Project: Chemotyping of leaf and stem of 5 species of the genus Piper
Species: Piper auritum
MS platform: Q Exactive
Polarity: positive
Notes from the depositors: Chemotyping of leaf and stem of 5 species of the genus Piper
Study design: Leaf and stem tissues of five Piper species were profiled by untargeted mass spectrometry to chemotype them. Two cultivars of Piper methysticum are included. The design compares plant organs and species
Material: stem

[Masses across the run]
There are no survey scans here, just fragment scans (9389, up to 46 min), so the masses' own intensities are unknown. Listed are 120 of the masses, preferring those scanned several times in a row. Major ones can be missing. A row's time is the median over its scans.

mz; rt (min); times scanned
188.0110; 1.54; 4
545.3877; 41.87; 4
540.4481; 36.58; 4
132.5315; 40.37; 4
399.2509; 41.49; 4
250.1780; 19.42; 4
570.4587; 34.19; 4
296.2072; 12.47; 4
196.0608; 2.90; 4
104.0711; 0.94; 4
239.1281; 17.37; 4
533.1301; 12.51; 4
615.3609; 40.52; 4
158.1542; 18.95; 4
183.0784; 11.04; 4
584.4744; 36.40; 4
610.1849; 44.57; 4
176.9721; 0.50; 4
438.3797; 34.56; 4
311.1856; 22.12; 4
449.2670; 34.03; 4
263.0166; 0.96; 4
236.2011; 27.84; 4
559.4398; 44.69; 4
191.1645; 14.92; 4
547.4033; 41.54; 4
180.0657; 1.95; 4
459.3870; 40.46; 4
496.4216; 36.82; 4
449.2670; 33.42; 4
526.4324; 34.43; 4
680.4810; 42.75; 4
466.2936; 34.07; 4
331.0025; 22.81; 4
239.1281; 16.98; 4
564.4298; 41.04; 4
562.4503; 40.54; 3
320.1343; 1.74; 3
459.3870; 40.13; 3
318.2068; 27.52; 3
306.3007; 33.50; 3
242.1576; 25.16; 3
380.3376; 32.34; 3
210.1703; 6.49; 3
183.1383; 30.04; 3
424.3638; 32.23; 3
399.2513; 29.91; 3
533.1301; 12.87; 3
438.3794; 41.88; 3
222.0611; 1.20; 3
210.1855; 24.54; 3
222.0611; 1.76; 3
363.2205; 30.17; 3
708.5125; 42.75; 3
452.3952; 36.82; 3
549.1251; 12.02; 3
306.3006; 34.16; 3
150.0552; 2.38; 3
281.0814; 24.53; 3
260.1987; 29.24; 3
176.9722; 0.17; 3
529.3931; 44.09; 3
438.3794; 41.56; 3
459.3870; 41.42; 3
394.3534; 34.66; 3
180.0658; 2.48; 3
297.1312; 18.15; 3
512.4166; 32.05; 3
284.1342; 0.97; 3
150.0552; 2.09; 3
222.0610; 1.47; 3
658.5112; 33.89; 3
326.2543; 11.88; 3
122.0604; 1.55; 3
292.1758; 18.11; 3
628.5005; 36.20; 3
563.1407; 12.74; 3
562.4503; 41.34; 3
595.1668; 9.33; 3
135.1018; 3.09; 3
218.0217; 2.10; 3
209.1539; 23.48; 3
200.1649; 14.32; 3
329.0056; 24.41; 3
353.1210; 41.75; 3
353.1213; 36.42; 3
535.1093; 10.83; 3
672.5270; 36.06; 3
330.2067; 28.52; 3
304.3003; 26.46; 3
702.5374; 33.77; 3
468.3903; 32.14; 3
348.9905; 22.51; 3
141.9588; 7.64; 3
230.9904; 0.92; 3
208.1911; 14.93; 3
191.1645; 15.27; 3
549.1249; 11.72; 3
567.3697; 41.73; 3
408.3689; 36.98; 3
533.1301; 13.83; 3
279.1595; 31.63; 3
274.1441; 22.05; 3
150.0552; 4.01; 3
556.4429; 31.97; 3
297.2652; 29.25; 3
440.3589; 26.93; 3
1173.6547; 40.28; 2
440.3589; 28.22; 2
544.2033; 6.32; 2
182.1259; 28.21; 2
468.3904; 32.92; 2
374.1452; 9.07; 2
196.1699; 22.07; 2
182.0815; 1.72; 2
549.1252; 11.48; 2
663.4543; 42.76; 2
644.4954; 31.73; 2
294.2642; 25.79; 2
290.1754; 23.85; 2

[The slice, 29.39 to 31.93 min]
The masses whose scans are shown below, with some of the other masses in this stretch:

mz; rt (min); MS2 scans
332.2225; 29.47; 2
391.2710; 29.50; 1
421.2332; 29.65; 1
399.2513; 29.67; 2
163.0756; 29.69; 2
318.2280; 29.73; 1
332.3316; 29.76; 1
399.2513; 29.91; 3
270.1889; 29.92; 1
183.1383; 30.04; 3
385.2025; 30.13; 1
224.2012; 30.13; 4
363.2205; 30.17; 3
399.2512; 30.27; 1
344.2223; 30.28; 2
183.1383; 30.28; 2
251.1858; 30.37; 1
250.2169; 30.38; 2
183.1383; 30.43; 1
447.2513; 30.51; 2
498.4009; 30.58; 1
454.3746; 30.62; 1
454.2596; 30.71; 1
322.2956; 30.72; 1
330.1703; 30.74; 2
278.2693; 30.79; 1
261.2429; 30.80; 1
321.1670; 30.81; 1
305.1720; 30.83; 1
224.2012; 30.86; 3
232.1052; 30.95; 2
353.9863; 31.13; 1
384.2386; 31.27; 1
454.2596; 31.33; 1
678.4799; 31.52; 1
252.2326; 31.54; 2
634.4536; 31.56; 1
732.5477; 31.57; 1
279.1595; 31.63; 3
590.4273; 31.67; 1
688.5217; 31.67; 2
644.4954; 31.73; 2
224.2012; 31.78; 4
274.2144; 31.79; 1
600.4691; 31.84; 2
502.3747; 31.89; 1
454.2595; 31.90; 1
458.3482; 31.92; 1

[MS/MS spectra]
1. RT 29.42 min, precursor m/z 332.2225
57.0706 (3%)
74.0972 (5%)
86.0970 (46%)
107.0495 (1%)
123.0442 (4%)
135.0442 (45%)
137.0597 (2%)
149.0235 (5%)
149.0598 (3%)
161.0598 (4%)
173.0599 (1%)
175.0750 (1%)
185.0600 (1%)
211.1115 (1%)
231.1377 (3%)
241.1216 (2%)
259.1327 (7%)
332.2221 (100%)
The ion is C20H30NO3+. Likely class: Benzodioxoles.
Peak formulas, by exact mass: 332.2221 = C20H30NO3+ (precursor) | 259.1327 = C16H19O3+ (C4H11N lost) | 231.1377 = C15H19O2+ (C5H11NO lost) | 161.0598 = C10H9O2+ (C10H21NO lost) | 149.0598 = C9H9O2+ (C11H21NO lost) | 149.0235 = C8H5O3+ (C12H25N lost) | 135.0442 = C8H7O2+ (C12H23NO lost) | 123.0442 = C7H7O2+ | 86.0970 = C5H12N+ | 74.0972 = C4H12N+ | 57.0706 = C4H9+

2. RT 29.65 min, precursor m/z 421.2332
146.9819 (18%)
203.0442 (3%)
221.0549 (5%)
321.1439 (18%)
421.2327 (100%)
Likely formula C18H39O7P ([M+Na]+, ion C18H39NaO7P+). Likely class: Organic phosphoric acids and derivatives.
Peak formulas, by exact mass: 421.2327 = C18H39NaO7P+ (precursor) | 321.1439 = C12H27NaO6P+ (C6H12O lost) | 221.0549 = C6H15NaO5P+ | 203.0442 = C6H13NaO4P+ | 146.9819 = C2H5NaO4P+
Ranked candidates for C18H39O7P [M+Na]+: Tri(butoxyethyl)phosphate, CCCCOCCOP(=O)(OCCOCCCC)OCCOCCCC, p=0.17 | none of these, p=0.83

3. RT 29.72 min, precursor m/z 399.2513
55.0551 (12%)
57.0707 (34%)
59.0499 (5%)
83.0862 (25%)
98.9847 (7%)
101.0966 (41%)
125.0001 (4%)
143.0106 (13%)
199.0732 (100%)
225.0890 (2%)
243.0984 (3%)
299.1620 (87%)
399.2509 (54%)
Comes out with scan 2, and the two masses fit one molecule, C18H39O7P, as [M+Na]+ there and [M+H]+ here. Tentatively Tri(butoxyethyl)phosphate, CCCCOCCOP(=O)(OCCOCCCC)OCCOCCCC (C18H39O7P, [M+H]+). Likely class: Organic phosphoric acids and derivatives.
Peak formulas, by exact mass: 399.2509 = C18H40O7P+ (precursor) | 299.1620 = C12H28O6P+ (C6H12O lost) | 199.0732 = C6H16O5P+ | 143.0106 = C2H8O5P+ | 101.0966 = C6H13O+ | 98.9847 = H4O4P+ | 83.0862 = C6H11+ | 59.0499 = C3H7O+ | 57.0707 = C4H9+ | 55.0551 = C4H7+
Ranked candidates for C18H39O7P [M+H]+: Tri(butoxyethyl)phosphate, CCCCOCCOP(=O)(OCCOCCCC)OCCOCCCC, p=0.67 | none of these, p=0.33

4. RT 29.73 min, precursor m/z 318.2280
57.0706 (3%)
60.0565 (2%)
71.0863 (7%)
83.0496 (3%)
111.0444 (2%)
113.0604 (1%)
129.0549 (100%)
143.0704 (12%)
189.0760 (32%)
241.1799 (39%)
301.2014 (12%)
The ion is C16H32NO5+.
Peak formulas, by exact mass: 301.2014 = C16H29O5+ (NH3 lost) | 241.1799 = C14H25O3+ (C2H7NO2 lost) | 189.0760 = C8H13O5+ (C8H19N lost) | 143.0704 = C7H11O3+ (C9H21NO2 lost) | 129.0549 = C6H9O3+ (C10H23NO2 lost) | 71.0863 = C5H11+

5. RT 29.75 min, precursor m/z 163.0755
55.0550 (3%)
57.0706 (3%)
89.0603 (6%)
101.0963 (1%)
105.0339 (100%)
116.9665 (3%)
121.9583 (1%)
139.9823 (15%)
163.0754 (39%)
The ion is C10H11O2+.
Peak formulas, by exact mass: 163.0754 = C10H11O2+ (precursor) | 105.0339 = C7H5O+ (C3H6O lost)

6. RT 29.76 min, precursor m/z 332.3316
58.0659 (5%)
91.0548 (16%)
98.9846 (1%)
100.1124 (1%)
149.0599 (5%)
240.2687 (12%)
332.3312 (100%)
Benzyl-dimethyl-tetradecylammonium, CCCCCCCCCCCCCC[N+](C)(C)Cc1ccccc1 or a close isomer (C23H42N, [M]+). Likely class: Benzene and substituted derivatives.
Peak formulas, by exact mass: 332.3312 = C23H42N+ (precursor) | 240.2687 = C16H34N+ (C7H8 lost) | 100.1124 = C6H14N+ | 91.0548 = C7H7+ | 58.0659 = C3H8N+

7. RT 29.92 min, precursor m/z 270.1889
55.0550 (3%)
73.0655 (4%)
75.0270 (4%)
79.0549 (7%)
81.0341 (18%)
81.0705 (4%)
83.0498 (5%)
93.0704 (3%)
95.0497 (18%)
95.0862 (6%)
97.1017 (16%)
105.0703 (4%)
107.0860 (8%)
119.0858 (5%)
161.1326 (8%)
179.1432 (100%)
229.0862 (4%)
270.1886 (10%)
Ion formula probably C15H28NOS+.
Peak formulas, by exact mass: 270.1886 = C15H28NOS+ (precursor) | 179.1432 = C12H19O+ (C3H9NS lost) | 161.1326 = C12H17+ | 119.0858 = C9H11+ | 107.0860 = C8H11+ (C7H17NOS lost) | 97.1017 = C7H13+ (C8H15NOS lost) | 95.0862 = C7H11+ (C8H17NOS lost) | 95.0497 = C6H7O+ (C9H21NS lost) | 83.0498 = C5H7O+ (C10H21NS lost) | 81.0705 = C6H9+ (C9H19NOS lost) | 81.0341 = C5H5O+ (C10H23NS lost) | 79.0549 = C6H7+ (C9H21NOS lost)

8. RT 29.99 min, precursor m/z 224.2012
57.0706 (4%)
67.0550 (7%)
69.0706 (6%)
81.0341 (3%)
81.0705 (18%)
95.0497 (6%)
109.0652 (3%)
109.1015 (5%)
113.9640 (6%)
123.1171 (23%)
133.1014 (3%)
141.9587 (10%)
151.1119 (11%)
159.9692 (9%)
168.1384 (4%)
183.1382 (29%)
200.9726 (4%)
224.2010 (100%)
The ion is C14H26NO+.
Peak formulas, by exact mass: 224.2010 = C14H26NO+ (precursor) | 168.1384 = C10H18NO+ (C4H8 lost) | 151.1119 = C10H15O+ (C4H11N lost) | 123.1171 = C9H15+ (C5H11NO lost) | 109.1015 = C8H13+ (C6H13NO lost) | 109.0652 = C7H9O+ (C7H17N lost) | 95.0497 = C6H7O+ (C8H19N lost) | 81.0705 = C6H9+ (C8H17NO lost) | 81.0341 = C5H5O+ (C9H21N lost) | 69.0706 = C5H9+ (C9H17NO lost) | 67.0550 = C5H7+ (C9H19NO lost) | 57.0706 = C4H9+ (C10H17NO lost)

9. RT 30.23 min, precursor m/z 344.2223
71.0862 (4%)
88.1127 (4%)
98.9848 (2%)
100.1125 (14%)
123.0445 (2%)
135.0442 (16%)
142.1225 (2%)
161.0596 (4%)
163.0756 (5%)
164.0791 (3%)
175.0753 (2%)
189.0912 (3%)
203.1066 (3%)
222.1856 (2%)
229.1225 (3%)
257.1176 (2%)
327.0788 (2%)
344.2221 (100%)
Tentatively CC(C)CNC(=O)C=CC=CCCCCCc1ccc2c(c1)OCO2 or a related isomer (C21H29NO3, [M+H]+). Likely class: Benzodioxoles.
Peak formulas, by exact mass: 344.2221 = C21H30NO3+ (precursor) | 257.1176 = C16H17O3+ (C5H13N lost) | 229.1225 = C15H17O2+ (C6H13NO lost) | 222.1856 = C14H24NO+ (C7H6O2 lost) | 203.1066 = C13H15O2+ (C8H15NO lost) | 189.0912 = C12H13O2+ (C9H17NO lost) | 175.0753 = C11H11O2+ (C10H19NO lost) | 163.0756 = C10H11O2+ (C11H19NO lost) | 161.0596 = C10H9O2+ (C11H21NO lost) | 142.1225 = C8H16NO+ | 135.0442 = C8H7O2+ | 123.0445 = C7H7O2+ | 100.1125 = C6H14N+ | 88.1127 = C5H14N+ | 71.0862 = C5H11+

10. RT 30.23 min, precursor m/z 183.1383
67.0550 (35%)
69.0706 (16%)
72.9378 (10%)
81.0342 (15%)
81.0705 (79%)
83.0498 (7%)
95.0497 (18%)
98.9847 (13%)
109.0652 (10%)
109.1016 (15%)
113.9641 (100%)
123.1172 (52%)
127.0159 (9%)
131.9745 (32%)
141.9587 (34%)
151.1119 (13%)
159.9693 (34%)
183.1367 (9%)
The ion is C11H19O2+.
Peak formulas, by exact mass: 183.1367 = C11H19O2+ (precursor) | 151.1119 = C10H15O+ (CH4O lost) | 123.1172 = C9H15+ (C2H4O2 lost) | 109.1016 = C8H13+ (C3H6O2 lost) | 109.0652 = C7H9O+ (C4H10O lost) | 95.0497 = C6H7O+ (C5H12O lost) | 83.0498 = C5H7O+ (C6H12O lost) | 81.0705 = C6H9+ (C5H10O2 lost) | 81.0342 = C5H5O+ (C6H14O lost) | 69.0706 = C5H9+ (C6H10O2 lost) | 67.0550 = C5H7+ (C6H12O2 lost)

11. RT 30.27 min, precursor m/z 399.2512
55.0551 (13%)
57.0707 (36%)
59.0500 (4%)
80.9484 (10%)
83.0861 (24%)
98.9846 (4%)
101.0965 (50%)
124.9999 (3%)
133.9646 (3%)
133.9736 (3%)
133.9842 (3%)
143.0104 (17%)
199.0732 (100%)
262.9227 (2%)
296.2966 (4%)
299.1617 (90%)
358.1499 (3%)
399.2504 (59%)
Tentatively Tri(butoxyethyl)phosphate, CCCCOCCOP(=O)(OCCOCCCC)OCCOCCCC (C18H39O7P, [M+H]+). Likely class: Organic phosphoric acids and derivatives.
Peak formulas, by exact mass: 399.2504 = C18H40O7P+ (precursor) | 299.1617 = C12H28O6P+ (C6H12O lost) | 199.0732 = C6H16O5P+ | 143.0104 = C2H8O5P+ | 101.0965 = C6H13O+ | 98.9846 = H4O4P+ | 83.0861 = C6H11+ | 57.0707 = C4H9+ | 55.0551 = C4H7+
Ranked candidates for C18H39O7P [M+H]+: Tri(butoxyethyl)phosphate, CCCCOCCOP(=O)(OCCOCCCC)OCCOCCCC, p=0.67 | none of these, p=0.33

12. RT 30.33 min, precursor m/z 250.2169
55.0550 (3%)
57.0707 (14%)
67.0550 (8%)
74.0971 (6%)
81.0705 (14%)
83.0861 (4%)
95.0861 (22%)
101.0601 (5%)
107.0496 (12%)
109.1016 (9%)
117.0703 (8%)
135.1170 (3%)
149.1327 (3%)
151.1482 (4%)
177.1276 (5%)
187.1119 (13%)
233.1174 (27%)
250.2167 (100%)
The ion is C16H28NO+.
Peak formulas, by exact mass: 250.2167 = C16H28NO+ (precursor) | 177.1276 = C12H17O+ (C4H11N lost) | 151.1482 = C11H19+ (C5H9NO lost) | 149.1327 = C11H17+ (C5H11NO lost) | 135.1170 = C10H15+ (C6H13NO lost) | 117.0703 = C9H9+ | 109.1016 = C8H13+ (C8H15NO lost) | 107.0496 = C7H7O+ (C9H21N lost) | 95.0861 = C7H11+ (C9H17NO lost) | 83.0861 = C6H11+ (C10H17NO lost) | 81.0705 = C6H9+ (C10H19NO lost) | 74.0971 = C4H12N+ (C12H16O lost) | 67.0550 = C5H7+ (C11H21NO lost) | 57.0707 = C4H9+ (C12H19NO lost) | 55.0550 = C4H7+ (C12H21NO lost)

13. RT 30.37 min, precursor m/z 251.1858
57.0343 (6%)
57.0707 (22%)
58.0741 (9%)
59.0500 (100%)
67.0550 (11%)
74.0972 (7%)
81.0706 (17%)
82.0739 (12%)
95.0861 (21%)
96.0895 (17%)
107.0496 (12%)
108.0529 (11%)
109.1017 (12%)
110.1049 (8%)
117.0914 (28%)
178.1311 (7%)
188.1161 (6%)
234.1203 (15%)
Likely formula C12H26O5 ([M+H]+, ion C12H27O5+).
Peak formulas, by exact mass: 117.0914 = C6H13O2+ (C6H14O3 lost) | 109.1017 = C8H13+ | 107.0496 = C7H7O+ | 95.0861 = C7H11+ | 81.0706 = C6H9+ | 67.0550 = C5H7+ | 59.0500 = C3H7O+ (C9H20O4 lost) | 57.0707 = C4H9+ (C8H18O5 lost) | 57.0343 = C3H5O+
Ranked candidates for C12H26O5 [M+H]+: Tetrapropylene glycol, CC(O)COC(C)COC(C)COC(C)CO, p=0.28 | CC(O)COC(C)COCC(C)OCC(C)O, p=0.04 | 3-[3-[3-(3-hydroxypropoxy)propoxy]propoxy]propan-1-ol, OCCCOCCCOCCCOCCCO, p=0.03 | none of these, p=0.65

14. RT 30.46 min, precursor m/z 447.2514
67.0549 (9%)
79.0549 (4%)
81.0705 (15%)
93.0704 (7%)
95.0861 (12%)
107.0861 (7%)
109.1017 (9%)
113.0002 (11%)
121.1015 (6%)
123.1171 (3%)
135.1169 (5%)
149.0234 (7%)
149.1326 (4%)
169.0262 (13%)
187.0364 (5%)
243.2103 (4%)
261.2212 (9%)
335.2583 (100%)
Likely formula C22H39O7P ([M+H]+, ion C22H40O7P+). Likely class: Glycerophospholipids.
Peak formulas, by exact mass: 335.2583 = C21H35O3+ (CH5O4P lost) | 261.2212 = C18H29O+ (C4H11O6P lost) | 243.2103 = C18H27+ | 187.0364 = C4H12O6P+ | 169.0262 = C4H10O5P+ | 149.0234 = C8H5O3+ | 135.1169 = C10H15+ | 121.1015 = C9H13+ | 113.0002 = CH6O4P+ | 109.1017 = C8H13+ | 107.0861 = C8H11+ | 95.0861 = C7H11+ | 93.0704 = C7H9+ | 81.0705 = C6H9+ | 67.0549 = C5H7+
Ranked candidates for C22H39O7P [M+H]+: CCC=CCC=CCC=CCCCCCCCC(=O)OCC(O)COP(=O)(O)OC (in silico), p=0.11 | CCC=CCC=CCC=CCCCCCCCC(=O)OC(CO)COP(=O)(O)OC (in silico), p=0.04 | none of these, p=0.85

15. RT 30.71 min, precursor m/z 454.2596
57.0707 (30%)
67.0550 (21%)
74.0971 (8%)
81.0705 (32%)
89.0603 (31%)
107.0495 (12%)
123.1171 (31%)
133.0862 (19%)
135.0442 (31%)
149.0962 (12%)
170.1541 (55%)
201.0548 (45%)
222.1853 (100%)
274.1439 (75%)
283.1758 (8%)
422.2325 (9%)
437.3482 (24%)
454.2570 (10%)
Ion formula probably C27H36NO5+.
Peak formulas, by exact mass: 454.2570 = C27H36NO5+ (precursor) | 422.2325 = C26H32NO4+ (CH4O lost) | 274.1439 = C16H20NO3+ (C11H16O2 lost) | 222.1853 = C14H24NO+ | 201.0548 = C12H9O3+ | 170.1541 = C10H20NO+ | 149.0962 = C10H13O+ | 135.0442 = C8H7O2+ | 123.1171 = C9H15+ | 107.0495 = C7H7O+ | 81.0705 = C6H9+ | 74.0971 = C4H12N+ | 67.0550 = C5H7+ | 57.0707 = C4H9+

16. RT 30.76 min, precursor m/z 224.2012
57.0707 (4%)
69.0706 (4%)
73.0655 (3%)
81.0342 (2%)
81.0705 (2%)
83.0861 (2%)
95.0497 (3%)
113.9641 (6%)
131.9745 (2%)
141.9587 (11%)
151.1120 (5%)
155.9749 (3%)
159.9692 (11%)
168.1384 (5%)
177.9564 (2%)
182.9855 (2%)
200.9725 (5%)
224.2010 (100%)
The ion is C14H26NO+.

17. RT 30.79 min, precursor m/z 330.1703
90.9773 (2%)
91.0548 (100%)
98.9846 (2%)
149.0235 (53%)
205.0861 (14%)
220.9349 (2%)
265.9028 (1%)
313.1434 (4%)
The ion is C19H24NO4+. Likely class: Benzene and substituted derivatives.
Peak formulas, by exact mass: 313.1434 = C19H21O4+ (NH3 lost) | 205.0861 = C12H13O3+ (C7H11NO lost) | 149.0235 = C8H5O3+ (C11H19NO lost) | 91.0548 = C7H7+

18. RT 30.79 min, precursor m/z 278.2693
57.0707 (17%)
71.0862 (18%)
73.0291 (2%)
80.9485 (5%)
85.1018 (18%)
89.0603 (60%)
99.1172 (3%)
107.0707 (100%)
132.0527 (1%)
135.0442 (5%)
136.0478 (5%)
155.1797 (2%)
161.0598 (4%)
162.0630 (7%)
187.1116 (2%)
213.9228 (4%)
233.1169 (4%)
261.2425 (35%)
Likely formula C15H32O3 ([M+NH4]+, ion C15H36NO3+). Likely class: Organooxygen compounds.
Peak formulas, by exact mass: 261.2425 = C15H33O3+ (NH3 lost) | 107.0707 = C4H11O3+ (C11H25N lost) | 85.1018 = C6H13+ | 71.0862 = C5H11+ | 57.0707 = C4H9+
Ranked candidates for C15H32O3 [M+NH4]+: 2-(2-undecoxyethoxy)ethanol, CCCCCCCCCCCOCCOCCO, p=0.40 | 2-[2-(9-methyldecoxy)ethoxy]ethanol, CC(C)CCCCCCCCOCCOCCO, p=0.05 | none of these, p=0.55

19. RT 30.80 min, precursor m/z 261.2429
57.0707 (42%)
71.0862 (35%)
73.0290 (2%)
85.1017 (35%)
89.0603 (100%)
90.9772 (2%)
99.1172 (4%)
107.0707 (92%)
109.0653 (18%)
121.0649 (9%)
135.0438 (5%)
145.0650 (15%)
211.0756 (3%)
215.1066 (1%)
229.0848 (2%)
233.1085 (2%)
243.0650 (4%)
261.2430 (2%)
Appears at about the same time as scan 18, and together they fit one molecule, C15H32O3, as [M+NH4]+ there and [M+H]+ here. Likely 2-(2-undecoxyethoxy)ethanol, CCCCCCCCCCCOCCOCCO or a close isomer (C15H32O3, [M+H]+). Likely class: Organooxygen compounds.
Peak formulas, by exact mass: 261.2430 = C15H33O3+ (precursor) | 107.0707 = C4H11O3+ (C11H22 lost) | 99.1172 = C7H15+ (C8H18O3 lost) | 85.1017 = C6H13+ (C9H20O3 lost) | 71.0862 = C5H11+ (C10H22O3 lost) | 57.0707 = C4H9+

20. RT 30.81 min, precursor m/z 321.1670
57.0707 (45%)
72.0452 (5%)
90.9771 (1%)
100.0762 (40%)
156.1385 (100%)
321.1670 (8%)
By mass alone: 156.1385 C9H18NO+, 100.0762 C5H10NO+.

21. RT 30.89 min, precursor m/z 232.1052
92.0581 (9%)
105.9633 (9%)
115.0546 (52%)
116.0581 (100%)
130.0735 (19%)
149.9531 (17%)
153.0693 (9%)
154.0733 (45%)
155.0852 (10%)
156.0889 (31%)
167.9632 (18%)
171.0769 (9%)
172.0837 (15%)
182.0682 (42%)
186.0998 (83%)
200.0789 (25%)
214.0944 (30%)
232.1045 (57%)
The ion is C14H15O3+. What was isolated is the M+1 isotope of that ion.

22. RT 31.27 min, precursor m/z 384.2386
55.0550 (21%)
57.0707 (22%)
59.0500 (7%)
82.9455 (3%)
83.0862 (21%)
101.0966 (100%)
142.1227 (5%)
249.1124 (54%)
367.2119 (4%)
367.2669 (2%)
Bis(2-butoxyethyl) phthalate, CCCCOCCOC(=O)c1ccccc1C(=O)OCCOCCCC or a close isomer (C20H30O6, [M+NH4]+). Likely class: Benzene and substituted derivatives.
Peak formulas, by exact mass: 101.0966 = C6H13O+ | 83.0862 = C6H11+ | 59.0500 = C3H7O+ | 57.0707 = C4H9+ | 55.0550 = C4H7+
Ranked candidates for C20H30O6 [M+NH4]+: Bis(2-butoxyethyl) phthalate, CCCCOCCOC(=O)c1ccccc1C(=O)OCCOCCCC, p=0.26 | none of these, p=0.74

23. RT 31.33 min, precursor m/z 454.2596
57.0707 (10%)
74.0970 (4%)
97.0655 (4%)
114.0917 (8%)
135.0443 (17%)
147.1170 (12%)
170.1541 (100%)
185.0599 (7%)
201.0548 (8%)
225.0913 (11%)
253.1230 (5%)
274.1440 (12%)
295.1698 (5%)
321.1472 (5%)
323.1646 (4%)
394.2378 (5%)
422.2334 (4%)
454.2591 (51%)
Likely formula C27H35NO5 ([M+H]+, ion C27H36NO5+).
Peak formulas, by exact mass: 454.2591 = C27H36NO5+ (precursor) | 394.2378 = C25H32NO3+ (C2H4O2 lost) | 323.1646 = C21H23O3+ (C6H13NO2 lost) | 295.1698 = C20H23O2+ (C7H13NO3 lost) | 274.1440 = C16H20NO3+ (C11H16O2 lost) | 253.1230 = C17H17O2+ | 225.0913 = C15H13O2+ | 201.0548 = C12H9O3+ | 185.0599 = C12H9O2+ | 170.1541 = C10H20NO+ | 147.1170 = C11H15+ | 135.0443 = C8H7O2+ | 114.0917 = C6H12NO+ | 57.0707 = C4H9+

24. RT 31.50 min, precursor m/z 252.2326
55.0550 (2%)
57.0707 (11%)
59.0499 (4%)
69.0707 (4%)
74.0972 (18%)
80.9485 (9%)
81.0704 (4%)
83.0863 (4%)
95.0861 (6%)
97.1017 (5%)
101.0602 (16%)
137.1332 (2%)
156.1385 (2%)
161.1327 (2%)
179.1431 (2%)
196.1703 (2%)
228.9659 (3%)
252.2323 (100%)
Ion formula probably C16H30NO+. The call may need more than this one scan.
Peak formulas, by exact mass: 252.2323 = C16H30NO+ (precursor) | 196.1703 = C12H22NO+ (C4H8 lost) | 179.1431 = C12H19O+ (C4H11N lost) | 156.1385 = C9H18NO+ (C7H12 lost) | 137.1332 = C10H17+ (C6H13NO lost) | 97.1017 = C7H13+ (C9H17NO lost) | 95.0861 = C7H11+ (C9H19NO lost) | 83.0863 = C6H11+ (C10H19NO lost) | 81.0704 = C6H9+ (C10H21NO lost) | 74.0972 = C4H12N+ (C12H18O lost) | 69.0707 = C5H9+ (C11H21NO lost) | 59.0499 = C3H7O+ (C13H23N lost) | 57.0707 = C4H9+ (C12H21NO lost) | 55.0550 = C4H7+ (C12H23NO lost)

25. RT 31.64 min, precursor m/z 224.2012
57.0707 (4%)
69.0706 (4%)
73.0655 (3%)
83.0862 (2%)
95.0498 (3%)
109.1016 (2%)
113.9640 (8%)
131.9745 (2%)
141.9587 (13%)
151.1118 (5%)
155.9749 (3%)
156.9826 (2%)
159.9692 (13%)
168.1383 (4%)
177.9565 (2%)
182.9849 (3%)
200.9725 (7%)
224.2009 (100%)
The ion is C14H26NO+.

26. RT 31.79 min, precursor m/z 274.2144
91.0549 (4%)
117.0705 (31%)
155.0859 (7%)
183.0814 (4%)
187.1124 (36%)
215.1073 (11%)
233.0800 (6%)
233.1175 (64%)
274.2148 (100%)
Unassigned.

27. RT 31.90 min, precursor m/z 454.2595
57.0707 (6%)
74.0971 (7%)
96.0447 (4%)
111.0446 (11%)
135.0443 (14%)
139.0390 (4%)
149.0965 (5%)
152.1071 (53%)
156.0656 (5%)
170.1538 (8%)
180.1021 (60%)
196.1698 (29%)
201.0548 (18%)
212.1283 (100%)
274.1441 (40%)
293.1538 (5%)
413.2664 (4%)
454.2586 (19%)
Likely formula C27H35NO5 ([M+H]+, ion C27H36NO5+).
Peak formulas, by exact mass: 454.2586 = C27H36NO5+ (precursor) | 293.1538 = C20H21O2+ (C7H15NO3 lost) | 274.1441 = C16H20NO3+ (C11H16O2 lost) | 212.1283 = C11H18NO3+ | 201.0548 = C12H9O3+ | 196.1698 = C12H22NO+ | 180.1021 = C10H14NO2+ | 170.1538 = C10H20NO+ | 156.0656 = C7H10NO3+ | 152.1071 = C9H14NO+ | 149.0965 = C10H13O+ | 139.0390 = C7H7O3+ | 135.0443 = C8H7O2+ | 111.0446 = C6H7O2+ | 96.0447 = C5H6NO+ | 74.0971 = C4H12N+ | 57.0707 = C4H9+
Ranked candidates for C27H35NO5 [M+H]+: Acetorphine, CCCC(C)(O)C1CC23C=CC1(OC)C1Oc4c(OC(C)=O)ccc5c4C12CCN(C)C3C5, p=0.19 | none of these, p=0.81

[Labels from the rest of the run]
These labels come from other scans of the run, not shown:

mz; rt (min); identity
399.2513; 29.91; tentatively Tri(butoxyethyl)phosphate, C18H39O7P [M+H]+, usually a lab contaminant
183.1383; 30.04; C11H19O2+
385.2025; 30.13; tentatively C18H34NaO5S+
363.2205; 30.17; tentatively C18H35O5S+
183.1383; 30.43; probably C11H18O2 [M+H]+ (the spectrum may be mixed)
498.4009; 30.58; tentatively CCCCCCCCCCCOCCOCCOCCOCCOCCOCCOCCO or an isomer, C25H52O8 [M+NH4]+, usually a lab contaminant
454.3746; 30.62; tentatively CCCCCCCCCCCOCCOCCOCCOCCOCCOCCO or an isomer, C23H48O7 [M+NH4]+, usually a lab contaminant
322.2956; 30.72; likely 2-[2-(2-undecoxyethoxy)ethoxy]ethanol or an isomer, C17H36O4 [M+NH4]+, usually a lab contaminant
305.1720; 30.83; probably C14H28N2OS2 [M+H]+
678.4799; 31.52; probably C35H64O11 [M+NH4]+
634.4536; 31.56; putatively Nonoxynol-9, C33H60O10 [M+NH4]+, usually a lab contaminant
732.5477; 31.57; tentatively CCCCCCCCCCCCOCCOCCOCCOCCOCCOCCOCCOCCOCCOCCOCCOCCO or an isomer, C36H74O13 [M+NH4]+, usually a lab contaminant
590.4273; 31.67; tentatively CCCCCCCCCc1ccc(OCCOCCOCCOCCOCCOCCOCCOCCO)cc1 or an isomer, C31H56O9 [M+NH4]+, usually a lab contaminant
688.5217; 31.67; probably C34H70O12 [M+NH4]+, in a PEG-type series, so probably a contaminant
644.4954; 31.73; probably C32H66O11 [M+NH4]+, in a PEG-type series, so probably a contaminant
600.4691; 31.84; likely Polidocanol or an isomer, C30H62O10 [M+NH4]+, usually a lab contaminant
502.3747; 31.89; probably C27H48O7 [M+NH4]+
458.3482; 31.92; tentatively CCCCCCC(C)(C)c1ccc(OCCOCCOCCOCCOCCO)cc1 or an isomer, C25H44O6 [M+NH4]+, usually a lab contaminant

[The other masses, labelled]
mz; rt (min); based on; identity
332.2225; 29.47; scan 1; C20H30NO3+
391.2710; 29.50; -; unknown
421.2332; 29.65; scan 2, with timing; probably [M+Na]+ of the molecule that gives 399.2513 (tentatively Tri(butoxyethyl)phosphate), usually a lab contaminant
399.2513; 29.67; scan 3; tentatively Tri(butoxyethyl)phosphate, C18H39O7P [M+H]+, usually a lab contaminant
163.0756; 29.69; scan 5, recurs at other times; C10H11O2+ (perhaps background, or a peak's tail)
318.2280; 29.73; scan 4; C16H32NO5+
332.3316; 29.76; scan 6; Benzyl-dimethyl-tetradecylammonium or an isomer, C23H42N [M]+, usually a lab contaminant
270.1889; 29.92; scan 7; tentatively C15H28NOS+
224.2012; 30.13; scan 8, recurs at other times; C14H26NO+ (perhaps background, or a peak's tail)
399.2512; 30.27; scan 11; tentatively Tri(butoxyethyl)phosphate, C18H39O7P [M+H]+, usually a lab contaminant
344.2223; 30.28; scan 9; tentatively CC(C)CNC(=O)C=CC=CCCCCCc1ccc2c(c1)OCO2 or an isomer, C21H29NO3 [M+H]+
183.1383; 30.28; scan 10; C11H19O2+
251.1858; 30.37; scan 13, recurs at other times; probably C12H26O5 [M+H]+ (perhaps background, or a peak's tail)
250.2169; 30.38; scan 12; C16H28NO+
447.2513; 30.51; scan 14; probably C22H39O7P [M+H]+
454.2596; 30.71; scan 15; tentatively C27H36NO5+
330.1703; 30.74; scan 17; C19H24NO4+
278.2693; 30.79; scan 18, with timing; probably [M+NH4]+ of the molecule that gives 261.2429 (likely 2-(2-undecoxyethoxy)ethanol or an isomer), usually a lab contaminant
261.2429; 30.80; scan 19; likely 2-(2-undecoxyethoxy)ethanol or an isomer, C15H32O3 [M+H]+, usually a lab contaminant
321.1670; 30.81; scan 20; unknown
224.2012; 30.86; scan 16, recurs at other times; probably C14H26NO+ (perhaps background, or a peak's tail)
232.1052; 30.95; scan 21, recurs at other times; perhaps an isotope peak of C14H15O3+ (perhaps background, or a peak's tail)
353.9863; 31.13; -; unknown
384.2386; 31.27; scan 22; Bis(2-butoxyethyl) phthalate or an isomer, C20H30O6 [M+NH4]+, usually a lab contaminant
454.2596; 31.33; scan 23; probably C27H35NO5 [M+H]+
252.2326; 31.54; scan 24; tentatively C16H30NO+
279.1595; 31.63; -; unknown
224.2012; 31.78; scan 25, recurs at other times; probably C14H26NO+ (perhaps background, or a peak's tail)
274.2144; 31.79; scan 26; unknown
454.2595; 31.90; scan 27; probably C27H35NO5 [M+H]+

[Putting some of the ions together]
- At 29.67 min, 2 masses probably come from one molecule, tentatively Tri(butoxyethyl)phosphate (C18H39O7P), usually a lab contaminant: 399.2513 [M+H]+ and 421.2332 [M+Na]+.
- At 30.80 min, 2 masses probably come from one molecule, likely 2-(2-undecoxyethoxy)ethanol or an isomer (C15H32O3), usually a lab contaminant: 261.2429 [M+H]+ and 278.2693 [M+NH4]+.